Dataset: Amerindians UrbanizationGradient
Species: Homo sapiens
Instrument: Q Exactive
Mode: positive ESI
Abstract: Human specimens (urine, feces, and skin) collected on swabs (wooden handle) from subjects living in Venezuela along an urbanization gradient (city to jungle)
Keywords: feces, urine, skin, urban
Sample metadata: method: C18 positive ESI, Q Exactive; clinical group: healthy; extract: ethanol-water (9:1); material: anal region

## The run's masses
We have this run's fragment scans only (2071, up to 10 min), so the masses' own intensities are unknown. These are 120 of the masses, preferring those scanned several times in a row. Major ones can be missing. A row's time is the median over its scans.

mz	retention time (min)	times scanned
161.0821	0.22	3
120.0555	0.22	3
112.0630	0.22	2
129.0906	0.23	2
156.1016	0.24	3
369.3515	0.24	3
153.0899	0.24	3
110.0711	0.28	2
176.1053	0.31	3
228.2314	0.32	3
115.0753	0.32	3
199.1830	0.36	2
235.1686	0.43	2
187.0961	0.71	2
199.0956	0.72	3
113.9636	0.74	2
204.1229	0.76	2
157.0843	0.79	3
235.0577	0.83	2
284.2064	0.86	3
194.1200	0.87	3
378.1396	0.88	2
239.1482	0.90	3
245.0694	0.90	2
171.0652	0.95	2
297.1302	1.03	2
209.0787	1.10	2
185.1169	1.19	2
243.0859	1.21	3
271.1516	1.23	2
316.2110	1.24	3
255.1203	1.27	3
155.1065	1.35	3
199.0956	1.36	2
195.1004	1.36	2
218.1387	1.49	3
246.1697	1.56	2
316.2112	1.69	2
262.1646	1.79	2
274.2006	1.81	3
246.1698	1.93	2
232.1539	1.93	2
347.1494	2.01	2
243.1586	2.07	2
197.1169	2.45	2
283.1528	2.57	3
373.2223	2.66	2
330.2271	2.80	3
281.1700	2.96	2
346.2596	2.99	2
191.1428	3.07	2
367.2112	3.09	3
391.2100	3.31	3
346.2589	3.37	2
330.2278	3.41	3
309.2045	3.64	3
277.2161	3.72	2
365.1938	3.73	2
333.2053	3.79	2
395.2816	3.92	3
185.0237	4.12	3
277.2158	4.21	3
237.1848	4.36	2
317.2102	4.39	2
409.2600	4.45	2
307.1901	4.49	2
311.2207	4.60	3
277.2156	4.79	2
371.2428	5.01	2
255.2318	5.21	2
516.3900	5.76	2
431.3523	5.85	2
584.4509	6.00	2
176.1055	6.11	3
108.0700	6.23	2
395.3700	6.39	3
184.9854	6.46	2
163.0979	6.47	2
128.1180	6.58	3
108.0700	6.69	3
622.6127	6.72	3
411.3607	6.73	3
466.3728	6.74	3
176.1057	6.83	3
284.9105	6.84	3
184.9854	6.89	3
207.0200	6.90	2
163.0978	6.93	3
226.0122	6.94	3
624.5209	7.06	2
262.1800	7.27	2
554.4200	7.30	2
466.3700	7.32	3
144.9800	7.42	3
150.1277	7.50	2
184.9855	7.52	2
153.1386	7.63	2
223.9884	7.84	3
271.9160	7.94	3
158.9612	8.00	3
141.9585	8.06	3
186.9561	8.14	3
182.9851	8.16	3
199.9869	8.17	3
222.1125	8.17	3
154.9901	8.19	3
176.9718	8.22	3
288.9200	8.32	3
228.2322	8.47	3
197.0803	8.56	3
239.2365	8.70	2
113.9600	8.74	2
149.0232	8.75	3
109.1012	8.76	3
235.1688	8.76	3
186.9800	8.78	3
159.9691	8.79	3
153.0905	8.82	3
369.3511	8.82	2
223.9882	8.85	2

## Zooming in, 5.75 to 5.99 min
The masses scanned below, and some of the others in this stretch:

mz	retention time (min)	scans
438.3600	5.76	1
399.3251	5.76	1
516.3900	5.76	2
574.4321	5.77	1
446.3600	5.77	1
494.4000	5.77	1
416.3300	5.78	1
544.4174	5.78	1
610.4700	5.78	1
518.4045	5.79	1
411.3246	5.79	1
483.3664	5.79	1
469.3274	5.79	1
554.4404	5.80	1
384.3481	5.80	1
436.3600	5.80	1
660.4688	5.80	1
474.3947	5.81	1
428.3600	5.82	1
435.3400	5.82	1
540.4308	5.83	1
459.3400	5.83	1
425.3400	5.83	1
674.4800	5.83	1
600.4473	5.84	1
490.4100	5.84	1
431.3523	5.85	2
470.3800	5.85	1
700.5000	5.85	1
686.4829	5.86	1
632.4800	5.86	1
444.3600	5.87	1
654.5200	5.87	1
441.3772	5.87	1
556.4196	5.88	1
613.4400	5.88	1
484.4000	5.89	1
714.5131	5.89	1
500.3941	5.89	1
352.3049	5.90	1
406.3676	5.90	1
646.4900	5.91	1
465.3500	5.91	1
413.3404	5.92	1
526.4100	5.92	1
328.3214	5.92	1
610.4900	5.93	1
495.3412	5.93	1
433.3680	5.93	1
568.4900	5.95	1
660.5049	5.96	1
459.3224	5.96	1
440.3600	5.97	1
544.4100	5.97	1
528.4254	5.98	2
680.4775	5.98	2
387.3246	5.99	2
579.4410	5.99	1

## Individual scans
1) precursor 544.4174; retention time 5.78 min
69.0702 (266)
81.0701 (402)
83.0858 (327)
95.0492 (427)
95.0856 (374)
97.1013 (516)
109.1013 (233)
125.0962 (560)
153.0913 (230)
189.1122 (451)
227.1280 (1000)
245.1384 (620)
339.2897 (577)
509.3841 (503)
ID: Tentative composition C30H58NO7+.
Peak formulas, by exact mass:
69.0702: C5H9+
81.0701: C6H9+
83.0858: C6H11+
95.0492: C6H7O+
95.0856: C7H11+
97.1013: C7H13+
109.1013: C8H13+
153.0913: C9H13O2+
189.1122: C9H17O4+
227.1280: C12H19O4+
245.1384: C12H21O5+
339.2897: C21H39O3+
509.3841: C30H53O6+ (loss of H2O + NH3)

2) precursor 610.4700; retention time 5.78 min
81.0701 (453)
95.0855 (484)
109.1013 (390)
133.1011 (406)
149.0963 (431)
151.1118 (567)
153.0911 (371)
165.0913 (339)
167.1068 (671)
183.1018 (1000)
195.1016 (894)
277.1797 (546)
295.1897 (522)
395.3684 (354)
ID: Tentative composition C35H64NO7+. Estimated probability 0.54.
Candidates for C35H60O7 [M+NH4]+, with the chance of each:
CCCCCCCCCCCCC(O)C1CCC(C(O)CCCCC(=O)CC2CCCC(CC3=CC(C)OC3=O)O2)O1: 0.20
CCCCCCCCC(O)C1CCC(C2CCC(C(O)CCCCC(=O)CCCCCCCC3=CC(C)OC3=O)O2)O1: 0.05
other: 0.75
Peak formulas, by exact mass:
81.0701: C6H9+
95.0855: C7H11+
109.1013: C8H13+
149.0963: C10H13O+
151.1118: C10H15O+
153.0911: C9H13O2+
165.0913: C10H13O2+
167.1068: C10H15O2+
183.1018: C10H15O3+
195.1016: C11H15O3+
277.1797: C17H25O3+
295.1897: C17H27O4+

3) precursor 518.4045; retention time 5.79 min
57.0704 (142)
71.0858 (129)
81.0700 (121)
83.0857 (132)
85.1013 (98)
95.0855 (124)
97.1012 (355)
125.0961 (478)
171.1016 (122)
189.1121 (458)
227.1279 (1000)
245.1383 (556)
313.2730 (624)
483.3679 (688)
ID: Tentative composition C28H56NO7+.
Peak formulas, by exact mass:
57.0704: C4H9+
71.0858: C5H11+
81.0700: C6H9+
83.0857: C6H11+
85.1013: C6H13+
95.0855: C7H11+
97.1012: C7H13+
171.1016: C9H15O3+
189.1121: C9H17O4+
227.1279: C12H19O4+
245.1383: C12H21O5+
313.2730: C19H37O3+
483.3679: C28H51O6+ (loss of H2O + NH3)

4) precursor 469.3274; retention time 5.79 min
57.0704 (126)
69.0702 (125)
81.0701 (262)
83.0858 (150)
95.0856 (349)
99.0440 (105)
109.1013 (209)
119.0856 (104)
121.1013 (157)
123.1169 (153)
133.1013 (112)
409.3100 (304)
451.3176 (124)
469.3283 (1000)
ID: C28H46NaO4+; most likely C28H46O4 as [M+Na]+. No structure assigned. Estimated probability 0.77.
Peak formulas, by exact mass:
57.0704: C4H9+
69.0702: C5H9+
81.0701: C6H9+
83.0858: C6H11+
95.0856: C7H11+
99.0440: C5H7O2+
109.1013: C8H13+
119.0856: C9H11+
123.1169: C9H15+
451.3176: C28H44NaO3+ (loss of H2O)
469.3283: precursor

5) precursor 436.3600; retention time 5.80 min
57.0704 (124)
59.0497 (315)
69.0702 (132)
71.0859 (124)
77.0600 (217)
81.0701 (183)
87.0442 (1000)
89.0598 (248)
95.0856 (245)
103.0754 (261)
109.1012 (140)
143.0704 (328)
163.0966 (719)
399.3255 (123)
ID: Fragments with one fitting formula: 143.0704 C7H11O3+, 109.1012 C8H13+, 95.0856 C7H11+, 89.0598 C4H9O2+, 87.0442 C4H7O2+, 81.0701 C6H9+, 77.0600 C3H9O2+, 71.0859 C5H11+, 69.0702 C5H9+, 59.0497 C3H7O+, 57.0704 C4H9+. Commonly read as 89.0598 (polyethylene glycol unit), though other structures fit.

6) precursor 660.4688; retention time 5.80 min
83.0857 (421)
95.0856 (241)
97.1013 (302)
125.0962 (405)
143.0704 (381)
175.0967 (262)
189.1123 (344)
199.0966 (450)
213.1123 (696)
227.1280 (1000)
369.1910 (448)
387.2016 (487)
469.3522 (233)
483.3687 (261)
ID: Tentative composition C35H66NO10+.
Peak formulas, by exact mass:
83.0857: C6H11+
95.0856: C7H11+
97.1013: C7H13+
143.0704: C7H11O3+
175.0967: C8H15O4+
189.1123: C9H17O4+
199.0966: C10H15O4+
213.1123: C11H17O4+
227.1280: C12H19O4+
387.2016: C19H31O8+
469.3522: C27H49O6+ (loss of C8H17NO4)
483.3687: C28H51O6+ (loss of C7H15NO4)

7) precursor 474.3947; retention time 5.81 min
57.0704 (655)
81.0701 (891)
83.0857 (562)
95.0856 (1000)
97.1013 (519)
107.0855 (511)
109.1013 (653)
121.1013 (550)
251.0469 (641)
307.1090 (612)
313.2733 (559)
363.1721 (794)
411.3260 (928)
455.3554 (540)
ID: C30H52NO3+; most likely C30H48O3 as [M+NH4]+. No structure assigned. Estimated probability 0.79.
Candidates for C30H48O3 [M+NH4]+, with the chance of each:
Ursolic acid, CC1CCC2(C(=O)O)CCC3(C)C(=CCC4C5(C)CCC(O)C(C)(C)C5CCC43C)C2C1C: 0.06
Oleanolic acid, CC1(C)CCC2(C(=O)O)CCC3(C)C(=CCC4C5(C)CCC(O)C(C)(C)C5CCC43C)C2C1: 0.04
Maprounic acid, CC1(C)CCC2(C(=O)O)CC=C3C(C)(CCC4C3(C)CCC3C(C)(C)C(O)CCC43C)C2C1: 0.03
Katonic acid, CC1(C(=O)O)CCC2(C)CCC3(C)C(=CCC4C5(C)CCC(O)C(C)(C)C5CCC43C)C2C1: 0.03
Bryonolic acid, CC1(C(=O)O)CCC2(C)CCC3(C)C4=C(CCC3(C)C2C1)C1(C)CCC(O)C(C)(C)C1CC4: 0.03
other: 0.81
Peak formulas, by exact mass:
57.0704: C4H9+
81.0701: C6H9+
83.0857: C6H11+
95.0856: C7H11+
97.1013: C7H13+
107.0855: C8H11+
109.1013: C8H13+
313.2733: C19H37O3+ (loss of C11H15N)
411.3260: C28H43O2+

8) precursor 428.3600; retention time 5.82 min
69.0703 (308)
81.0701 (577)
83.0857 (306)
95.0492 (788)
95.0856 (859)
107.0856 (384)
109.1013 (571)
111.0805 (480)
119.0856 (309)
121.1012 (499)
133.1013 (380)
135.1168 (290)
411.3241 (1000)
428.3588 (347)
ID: Tentative composition C29H47O2+. The selected precursor is its M+1 isotope peak. Estimated probability 0.56.

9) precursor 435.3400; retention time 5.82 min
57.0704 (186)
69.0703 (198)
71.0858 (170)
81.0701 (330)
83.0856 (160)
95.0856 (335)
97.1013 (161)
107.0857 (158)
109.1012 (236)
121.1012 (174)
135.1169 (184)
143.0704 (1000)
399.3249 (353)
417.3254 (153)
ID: Fragments with one fitting formula: 143.0704 C7H11O3+, 135.1169 C10H15+, 109.1012 C8H13+, 107.0857 C8H11+, 97.1013 C7H13+, 95.0856 C7H11+, 83.0856 C6H11+, 81.0701 C6H9+, 71.0858 C5H11+, 69.0703 C5H9+, 57.0704 C4H9+.

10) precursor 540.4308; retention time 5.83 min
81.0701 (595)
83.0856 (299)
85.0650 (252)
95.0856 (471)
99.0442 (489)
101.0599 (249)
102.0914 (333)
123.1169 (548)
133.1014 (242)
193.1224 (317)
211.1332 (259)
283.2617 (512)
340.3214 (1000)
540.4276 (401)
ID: Fragments with one fitting formula: 123.1169 C9H15+, 102.0914 C5H12NO+, 101.0599 C5H9O2+, 99.0442 C5H7O2+, 95.0856 C7H11+, 85.0650 C5H9O+, 83.0856 C6H11+, 81.0701 C6H9+.

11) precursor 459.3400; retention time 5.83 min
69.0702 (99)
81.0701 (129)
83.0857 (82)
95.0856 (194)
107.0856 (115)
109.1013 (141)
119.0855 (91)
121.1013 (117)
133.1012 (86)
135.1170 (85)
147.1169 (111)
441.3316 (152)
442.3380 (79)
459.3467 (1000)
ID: Neutral losses: H2O to 441.3316. Formula candidates: C24H47N2O6+, score 0.57; C28H47N2OS+, score 0.36. If right, neutral C24H46N2O6, [M+H]+. If C24H47N2O6+: assigned product ions: 441.3316 C24H45N2O5+, 147.1169 C11H15+, 135.1170 C10H15+, 119.0855 C9H11+, 109.1013 C8H13+, 107.0856 C8H11+, 95.0856 C7H11+, 83.0857 C6H11+, 81.0701 C6H9+, 69.0702 C5H9+.

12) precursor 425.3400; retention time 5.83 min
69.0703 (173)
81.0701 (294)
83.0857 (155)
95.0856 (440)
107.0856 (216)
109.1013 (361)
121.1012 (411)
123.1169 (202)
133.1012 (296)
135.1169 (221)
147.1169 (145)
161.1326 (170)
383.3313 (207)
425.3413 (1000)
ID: Ion formula C29H45O2+; adduct and structure open. Estimated probability 0.97. Class: Steroids and steroid derivatives. A better scan would help confirm this.
Peak formulas, by exact mass:
69.0703: C5H9+
81.0701: C6H9+
83.0857: C6H11+
95.0856: C7H11+
107.0856: C8H11+
109.1013: C8H13+
123.1169: C9H15+
135.1169: C10H15+
147.1169: C11H15+
161.1326: C12H17+
383.3313: C27H43O+ (loss of C2H2O)
425.3413: precursor

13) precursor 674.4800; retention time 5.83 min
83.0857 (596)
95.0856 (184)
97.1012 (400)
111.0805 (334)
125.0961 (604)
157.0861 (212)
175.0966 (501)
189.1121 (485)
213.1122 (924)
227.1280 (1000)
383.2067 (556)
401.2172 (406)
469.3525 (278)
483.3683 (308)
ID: Tentative composition C36H68NO10+.
Peak formulas, by exact mass:
83.0857: C6H11+
95.0856: C7H11+
97.1012: C7H13+
111.0805: C7H11O+
157.0861: C8H13O3+
175.0966: C8H15O4+
189.1121: C9H17O4+
213.1122: C11H17O4+
227.1280: C12H19O4+
401.2172: C20H33O8+
469.3525: C27H49O6+
483.3683: C28H51O6+ (loss of C8H17NO4)

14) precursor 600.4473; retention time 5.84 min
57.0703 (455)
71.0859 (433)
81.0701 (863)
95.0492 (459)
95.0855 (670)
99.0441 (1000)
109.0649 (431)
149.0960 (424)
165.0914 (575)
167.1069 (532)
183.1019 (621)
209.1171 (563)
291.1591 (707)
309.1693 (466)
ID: Tentative composition C33H62NO8+. Estimated probability 0.81.
Peak formulas, by exact mass:
57.0703: C4H9+
71.0859: C5H11+
81.0701: C6H9+
95.0492: C6H7O+
95.0855: C7H11+
99.0441: C5H7O2+
109.0649: C7H9O+
149.0960: C10H13O+
165.0914: C10H13O2+
167.1069: C10H15O2+
183.1019: C10H15O3+
209.1171: C12H17O3+
291.1591: C17H23O4+
309.1693: C17H25O5+

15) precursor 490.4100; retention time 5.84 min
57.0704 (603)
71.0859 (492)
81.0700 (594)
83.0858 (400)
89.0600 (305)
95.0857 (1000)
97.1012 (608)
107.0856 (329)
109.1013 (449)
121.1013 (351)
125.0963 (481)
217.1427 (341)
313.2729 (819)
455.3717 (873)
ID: Tentative composition C27H56NO6+.
Peak formulas, by exact mass:
57.0704: C4H9+
71.0859: C5H11+
81.0700: C6H9+
83.0858: C6H11+
95.0857: C7H11+
97.1012: C7H13+
107.0856: C8H11+
109.1013: C8H13+
217.1427: C11H21O4+
313.2729: C19H37O3+ (loss of C8H19NO3)
455.3717: C27H51O5+ (loss of H2O + NH3)

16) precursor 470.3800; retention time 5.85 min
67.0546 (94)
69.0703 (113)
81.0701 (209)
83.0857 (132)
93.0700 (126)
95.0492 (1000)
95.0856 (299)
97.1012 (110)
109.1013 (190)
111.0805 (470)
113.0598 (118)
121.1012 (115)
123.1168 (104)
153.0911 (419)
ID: Fragments with one fitting formula: 123.1168 C9H15+, 109.1013 C8H13+, 97.1012 C7H13+, 95.0856 C7H11+, 95.0492 C6H7O+, 93.0700 C7H9+, 83.0857 C6H11+, 81.0701 C6H9+, 69.0703 C5H9+, 67.0546 C5H7+.

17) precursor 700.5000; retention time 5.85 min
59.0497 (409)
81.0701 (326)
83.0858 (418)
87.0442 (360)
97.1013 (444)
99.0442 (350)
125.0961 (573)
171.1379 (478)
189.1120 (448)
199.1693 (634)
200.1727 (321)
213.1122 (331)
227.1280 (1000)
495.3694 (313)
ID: Tentative composition C38H70NO10+.
Peak formulas, by exact mass:
59.0497: C3H7O+
81.0701: C6H9+
83.0858: C6H11+
87.0442: C4H7O2+
97.1013: C7H13+
99.0442: C5H7O2+
171.1379: C10H19O2+
189.1120: C9H17O4+
199.1693: C12H23O2+
213.1122: C11H17O4+
227.1280: C12H19O4+
495.3694: C29H51O6+

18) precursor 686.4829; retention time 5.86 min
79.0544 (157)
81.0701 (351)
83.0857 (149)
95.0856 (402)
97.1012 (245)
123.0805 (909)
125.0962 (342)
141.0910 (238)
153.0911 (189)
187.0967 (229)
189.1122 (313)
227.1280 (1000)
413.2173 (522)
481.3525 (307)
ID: Tentative composition C37H68NO10+.
Peak formulas, by exact mass:
79.0544: C6H7+
81.0701: C6H9+
83.0857: C6H11+
95.0856: C7H11+
97.1012: C7H13+
141.0910: C8H13O2+
153.0911: C9H13O2+
187.0967: C9H15O4+
189.1122: C9H17O4+
227.1280: C12H19O4+
413.2173: C21H33O8+
481.3525: C28H49O6+

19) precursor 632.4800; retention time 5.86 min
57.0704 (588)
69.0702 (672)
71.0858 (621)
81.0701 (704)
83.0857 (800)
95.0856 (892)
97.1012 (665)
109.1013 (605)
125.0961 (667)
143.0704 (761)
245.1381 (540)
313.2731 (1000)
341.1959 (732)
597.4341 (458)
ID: Fragments with one fitting formula: 143.0704 C7H11O3+, 109.1013 C8H13+, 97.1012 C7H13+, 95.0856 C7H11+, 83.0857 C6H11+, 81.0701 C6H9+, 71.0858 C5H11+, 69.0702 C5H9+, 57.0704 C4H9+.

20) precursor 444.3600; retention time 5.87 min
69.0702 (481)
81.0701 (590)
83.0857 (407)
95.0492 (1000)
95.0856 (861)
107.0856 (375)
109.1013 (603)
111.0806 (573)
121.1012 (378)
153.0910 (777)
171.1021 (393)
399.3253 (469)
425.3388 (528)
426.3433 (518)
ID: Fragments with one fitting formula: 171.1021 C9H15O3+, 111.0806 C7H11O+, 109.1013 C8H13+, 107.0856 C8H11+, 95.0856 C7H11+, 95.0492 C6H7O+, 83.0857 C6H11+, 81.0701 C6H9+, 69.0702 C5H9+. Formula candidates: C25H51NO3P+, score 0.09.

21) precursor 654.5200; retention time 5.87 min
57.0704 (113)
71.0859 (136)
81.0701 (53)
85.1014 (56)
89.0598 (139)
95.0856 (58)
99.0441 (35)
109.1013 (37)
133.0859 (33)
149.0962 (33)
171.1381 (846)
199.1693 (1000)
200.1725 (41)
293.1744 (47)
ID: Fragments with one fitting formula: 95.0856 C7H11+, 89.0598 C4H9O2+, 85.1014 C6H13+, 81.0701 C6H9+, 71.0859 C5H11+, 57.0704 C4H9+. Formula candidates: C40H68N3O4+, score 0.12.

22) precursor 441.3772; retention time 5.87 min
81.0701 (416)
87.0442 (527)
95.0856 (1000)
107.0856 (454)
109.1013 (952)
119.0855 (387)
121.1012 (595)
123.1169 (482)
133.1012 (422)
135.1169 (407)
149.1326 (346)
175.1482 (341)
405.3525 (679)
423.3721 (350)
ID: Fragments with one fitting formula: 149.1326 C11H17+, 135.1169 C10H15+, 123.1169 C9H15+, 119.0855 C9H11+, 109.1013 C8H13+, 107.0856 C8H11+, 95.0856 C7H11+, 87.0442 C4H7O2+, 81.0701 C6H9+.

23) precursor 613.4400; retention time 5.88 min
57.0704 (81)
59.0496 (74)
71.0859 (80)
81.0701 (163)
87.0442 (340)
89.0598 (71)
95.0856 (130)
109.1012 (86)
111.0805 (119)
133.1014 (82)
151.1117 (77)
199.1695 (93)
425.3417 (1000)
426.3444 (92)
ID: Fragments with one fitting formula: 111.0805 C7H11O+, 109.1012 C8H13+, 95.0856 C7H11+, 89.0598 C4H9O2+, 87.0442 C4H7O2+, 81.0701 C6H9+, 71.0859 C5H11+, 59.0496 C3H7O+, 57.0704 C4H9+.

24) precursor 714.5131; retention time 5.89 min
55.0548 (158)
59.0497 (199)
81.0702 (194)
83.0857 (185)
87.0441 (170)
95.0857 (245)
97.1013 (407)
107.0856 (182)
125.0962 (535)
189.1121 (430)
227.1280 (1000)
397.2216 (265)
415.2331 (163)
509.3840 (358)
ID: Tentative composition C39H72NO10+.
Peak formulas, by exact mass:
55.0548: C4H7+
59.0497: C3H7O+
81.0702: C6H9+
83.0857: C6H11+
87.0441: C4H7O2+
95.0857: C7H11+
97.1013: C7H13+
107.0856: C8H11+
189.1121: C9H17O4+
227.1280: C12H19O4+
397.2216: C21H33O7+
415.2331: C21H35O8+
509.3840: C30H53O6+

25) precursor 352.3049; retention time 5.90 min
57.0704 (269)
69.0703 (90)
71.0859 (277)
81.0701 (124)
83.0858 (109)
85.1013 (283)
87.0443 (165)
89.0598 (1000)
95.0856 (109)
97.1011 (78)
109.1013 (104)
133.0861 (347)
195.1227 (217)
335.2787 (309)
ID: [M+NH4]+ of C18H38O5; a weak lead is 2-[2-[2-(2-decoxyethoxy)ethoxy]ethoxy]ethanol, CCCCCCCCCCOCCOCCOCCOCCO or something close to it. Estimated probability 0.52. Class: Organooxygen compounds.
Candidates for C18H38O5 [M+NH4]+, with the chance of each:
2-[2-[2-(2-decoxyethoxy)ethoxy]ethoxy]ethanol, CCCCCCCCCCOCCOCCOCCOCCO: 0.34
2-[2-[2-[2-(8-methylnonoxy)ethoxy]ethoxy]ethoxy]ethanol, CC(C)CCCCCCCOCCOCCOCCOCCO: 0.08
other: 0.58
Peak formulas, by exact mass:
57.0704: C4H9+
69.0703: C5H9+
71.0859: C5H11+
81.0701: C6H9+
83.0858: C6H11+
85.1013: C6H13+
87.0443: C4H7O2+
95.0856: C7H11+
97.1011: C7H13+
109.1013: C8H13+
195.1227: C8H19O5+ (loss of C10H23N)
335.2787: C18H39O5+ (loss of NH3)

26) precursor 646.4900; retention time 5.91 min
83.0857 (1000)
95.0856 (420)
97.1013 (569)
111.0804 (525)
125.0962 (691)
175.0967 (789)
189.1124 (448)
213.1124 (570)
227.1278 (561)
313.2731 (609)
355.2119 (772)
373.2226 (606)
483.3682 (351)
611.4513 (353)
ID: Tentative composition C35H68NO9+.
Peak formulas, by exact mass:
83.0857: C6H11+
95.0856: C7H11+
97.1013: C7H13+
111.0804: C7H11O+
175.0967: C8H15O4+
189.1124: C9H17O4+
213.1124: C11H17O4+
227.1278: C12H19O4+
313.2731: C19H37O3+
355.2119: C19H31O6+
373.2226: C19H33O7+
483.3682: C28H51O6+ (loss of C7H17NO3)
611.4513: C35H63O8+ (loss of H2O + NH3)

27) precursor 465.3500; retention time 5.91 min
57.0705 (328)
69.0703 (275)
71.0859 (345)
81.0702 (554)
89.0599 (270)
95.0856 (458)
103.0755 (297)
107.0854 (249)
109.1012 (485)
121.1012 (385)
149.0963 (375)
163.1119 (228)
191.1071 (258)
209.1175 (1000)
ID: Fragments with one fitting formula: 163.1119 C11H15O+, 149.0963 C10H13O+, 109.1012 C8H13+, 107.0854 C8H11+, 103.0755 C5H11O2+, 95.0856 C7H11+, 89.0599 C4H9O2+, 81.0702 C6H9+, 71.0859 C5H11+, 69.0703 C5H9+, 57.0705 C4H9+. Commonly read as 89.0599 (polyethylene glycol unit), though other structures fit.

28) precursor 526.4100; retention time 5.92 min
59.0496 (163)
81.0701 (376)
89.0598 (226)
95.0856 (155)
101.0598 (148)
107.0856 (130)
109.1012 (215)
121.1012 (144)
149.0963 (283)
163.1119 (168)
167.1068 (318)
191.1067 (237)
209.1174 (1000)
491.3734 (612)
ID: C30H56NO6+; most likely C30H52O6 as [M+NH4]+. No structure assigned. Estimated probability 0.77.
Peak formulas, by exact mass:
59.0496: C3H7O+
81.0701: C6H9+
95.0856: C7H11+
101.0598: C5H9O2+
107.0856: C8H11+
109.1012: C8H13+
149.0963: C10H13O+
163.1119: C11H15O+
167.1068: C10H15O2+
191.1067: C12H15O2+
209.1174: C12H17O3+
491.3734: C30H51O5+ (loss of H2O + NH3)

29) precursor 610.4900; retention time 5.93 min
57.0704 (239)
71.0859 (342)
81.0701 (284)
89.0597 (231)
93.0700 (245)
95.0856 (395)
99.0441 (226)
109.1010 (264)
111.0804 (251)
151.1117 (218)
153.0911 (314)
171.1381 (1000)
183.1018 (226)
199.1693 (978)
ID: Tentative composition C32H68NO9+. Estimated probability 0.59.
Candidates for C32H64O9 [M+NH4]+, with the chance of each:
CCCCCCCCCC(=O)OCCOCCOCCOCCOCCOCCOCCOCCCCCCCC: 0.29
CCCCCCCCCCOCCOCCOCCOCCOCCOCCOCCOC(=O)CCCCCCC: 0.18
other: 0.53
Peak formulas, by exact mass:
57.0704: C4H9+
71.0859: C5H11+
81.0701: C6H9+
93.0700: C7H9+
95.0856: C7H11+
99.0441: C5H7O2+
109.1010: C8H13+
111.0804: C7H11O+
151.1117: C10H15O+
153.0911: C9H13O2+
171.1381: C10H19O2+
183.1018: C10H15O3+
199.1693: C12H23O2+

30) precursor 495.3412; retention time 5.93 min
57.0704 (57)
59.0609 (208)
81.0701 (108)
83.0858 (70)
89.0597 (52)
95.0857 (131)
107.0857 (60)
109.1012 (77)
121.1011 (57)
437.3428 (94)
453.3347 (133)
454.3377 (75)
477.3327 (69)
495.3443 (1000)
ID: Tentative composition C30H48NaO4+. Another ion of the same compound would help confirm this. Estimated probability 0.69.
Peak formulas, by exact mass:
57.0704: C4H9+
81.0701: C6H9+
83.0858: C6H11+
95.0857: C7H11+
107.0857: C8H11+
109.1012: C8H13+
437.3428: C30H45O2+
453.3347: C28H46NaO3+ (loss of C2H2O)
477.3327: C30H46NaO3+ (loss of H2O)
495.3443: precursor

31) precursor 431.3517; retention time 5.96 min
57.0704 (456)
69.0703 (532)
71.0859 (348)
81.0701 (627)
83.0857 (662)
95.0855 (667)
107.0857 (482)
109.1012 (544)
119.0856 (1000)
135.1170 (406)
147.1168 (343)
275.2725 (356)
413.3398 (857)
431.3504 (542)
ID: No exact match. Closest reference: cholestan-6-oxo-3,5-diol (LMST01010126), CC(C)CCCC(C)C1CCC2C3CC(=O)C4(O)CC(O)CCC4(C)C3CCC12C ([M+H-H2O]+ 401.3414), shifted by +30.0106 (+CH2O). Ion formula C28H47O3+. Treat the relationship as a lead only.
Peak formulas, by exact mass:
57.0704: C4H9+
69.0703: C5H9+
71.0859: C5H11+
81.0701: C6H9+
83.0857: C6H11+
95.0855: C7H11+
107.0857: C8H11+
109.1012: C8H13+
119.0856: C9H11+
135.1170: C10H15+
147.1168: C11H15+
413.3398: C28H45O2+ (loss of H2O)
431.3504: precursor

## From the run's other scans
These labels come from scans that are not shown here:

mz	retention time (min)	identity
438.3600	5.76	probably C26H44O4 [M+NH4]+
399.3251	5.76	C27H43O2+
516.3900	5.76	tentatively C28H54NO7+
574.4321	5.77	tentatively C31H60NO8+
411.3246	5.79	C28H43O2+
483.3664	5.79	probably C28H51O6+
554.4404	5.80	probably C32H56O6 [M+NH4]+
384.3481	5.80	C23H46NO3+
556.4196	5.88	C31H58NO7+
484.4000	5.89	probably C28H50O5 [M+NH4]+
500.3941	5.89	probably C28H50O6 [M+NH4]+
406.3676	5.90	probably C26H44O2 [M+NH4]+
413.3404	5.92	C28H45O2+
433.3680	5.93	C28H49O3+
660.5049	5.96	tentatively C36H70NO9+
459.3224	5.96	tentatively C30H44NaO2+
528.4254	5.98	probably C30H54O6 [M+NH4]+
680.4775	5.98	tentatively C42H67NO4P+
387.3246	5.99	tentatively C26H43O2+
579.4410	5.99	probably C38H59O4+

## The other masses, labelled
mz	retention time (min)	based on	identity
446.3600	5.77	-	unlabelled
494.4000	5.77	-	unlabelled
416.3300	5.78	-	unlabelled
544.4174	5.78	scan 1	tentatively C30H58NO7+
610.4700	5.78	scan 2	tentatively C35H64NO7+
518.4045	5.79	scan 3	tentatively C28H56NO7+
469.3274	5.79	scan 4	probably C28H46O4 [M+Na]+
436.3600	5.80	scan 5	unlabelled
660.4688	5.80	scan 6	tentatively C35H66NO10+
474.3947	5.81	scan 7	probably C30H48O3 [M+NH4]+
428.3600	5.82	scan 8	perhaps an isotope peak of C29H47O2+
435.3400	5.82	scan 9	unlabelled
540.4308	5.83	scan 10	unlabelled
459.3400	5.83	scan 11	unlabelled
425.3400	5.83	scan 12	probably C29H45O2+
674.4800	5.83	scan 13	tentatively C36H68NO10+
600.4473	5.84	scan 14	tentatively C33H62NO8+
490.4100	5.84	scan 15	tentatively C27H56NO6+
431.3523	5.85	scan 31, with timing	probably [M+H-2H2O]+ of the molecule that gives 484.4000 (C28H50O5)
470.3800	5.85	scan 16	unlabelled
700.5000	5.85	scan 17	tentatively C38H70NO10+
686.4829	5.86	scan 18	tentatively C37H68NO10+
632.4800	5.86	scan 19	unlabelled
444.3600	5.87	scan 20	unlabelled
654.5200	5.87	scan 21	unlabelled
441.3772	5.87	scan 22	unlabelled
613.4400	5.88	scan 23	unlabelled
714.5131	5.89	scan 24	tentatively C39H72NO10+
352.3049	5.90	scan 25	tentatively 2-[2-[2-(2-decoxyethoxy)ethoxy]ethoxy]ethanol or an isomer, C18H38O5 [M+NH4]+, usually a lab contaminant
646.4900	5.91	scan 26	tentatively C35H68NO9+
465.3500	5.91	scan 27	unlabelled
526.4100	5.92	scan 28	probably C30H52O6 [M+NH4]+
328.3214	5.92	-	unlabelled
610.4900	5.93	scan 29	tentatively C32H68NO9+
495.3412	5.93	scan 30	tentatively C30H48NaO4+
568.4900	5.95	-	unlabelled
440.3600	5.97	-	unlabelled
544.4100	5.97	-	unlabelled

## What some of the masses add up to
- At 5.89 min, 2 masses probably come from one molecule, C28H50O5: 484.4000 [M+NH4]+ and 431.3523 [M+H-2H2O]+.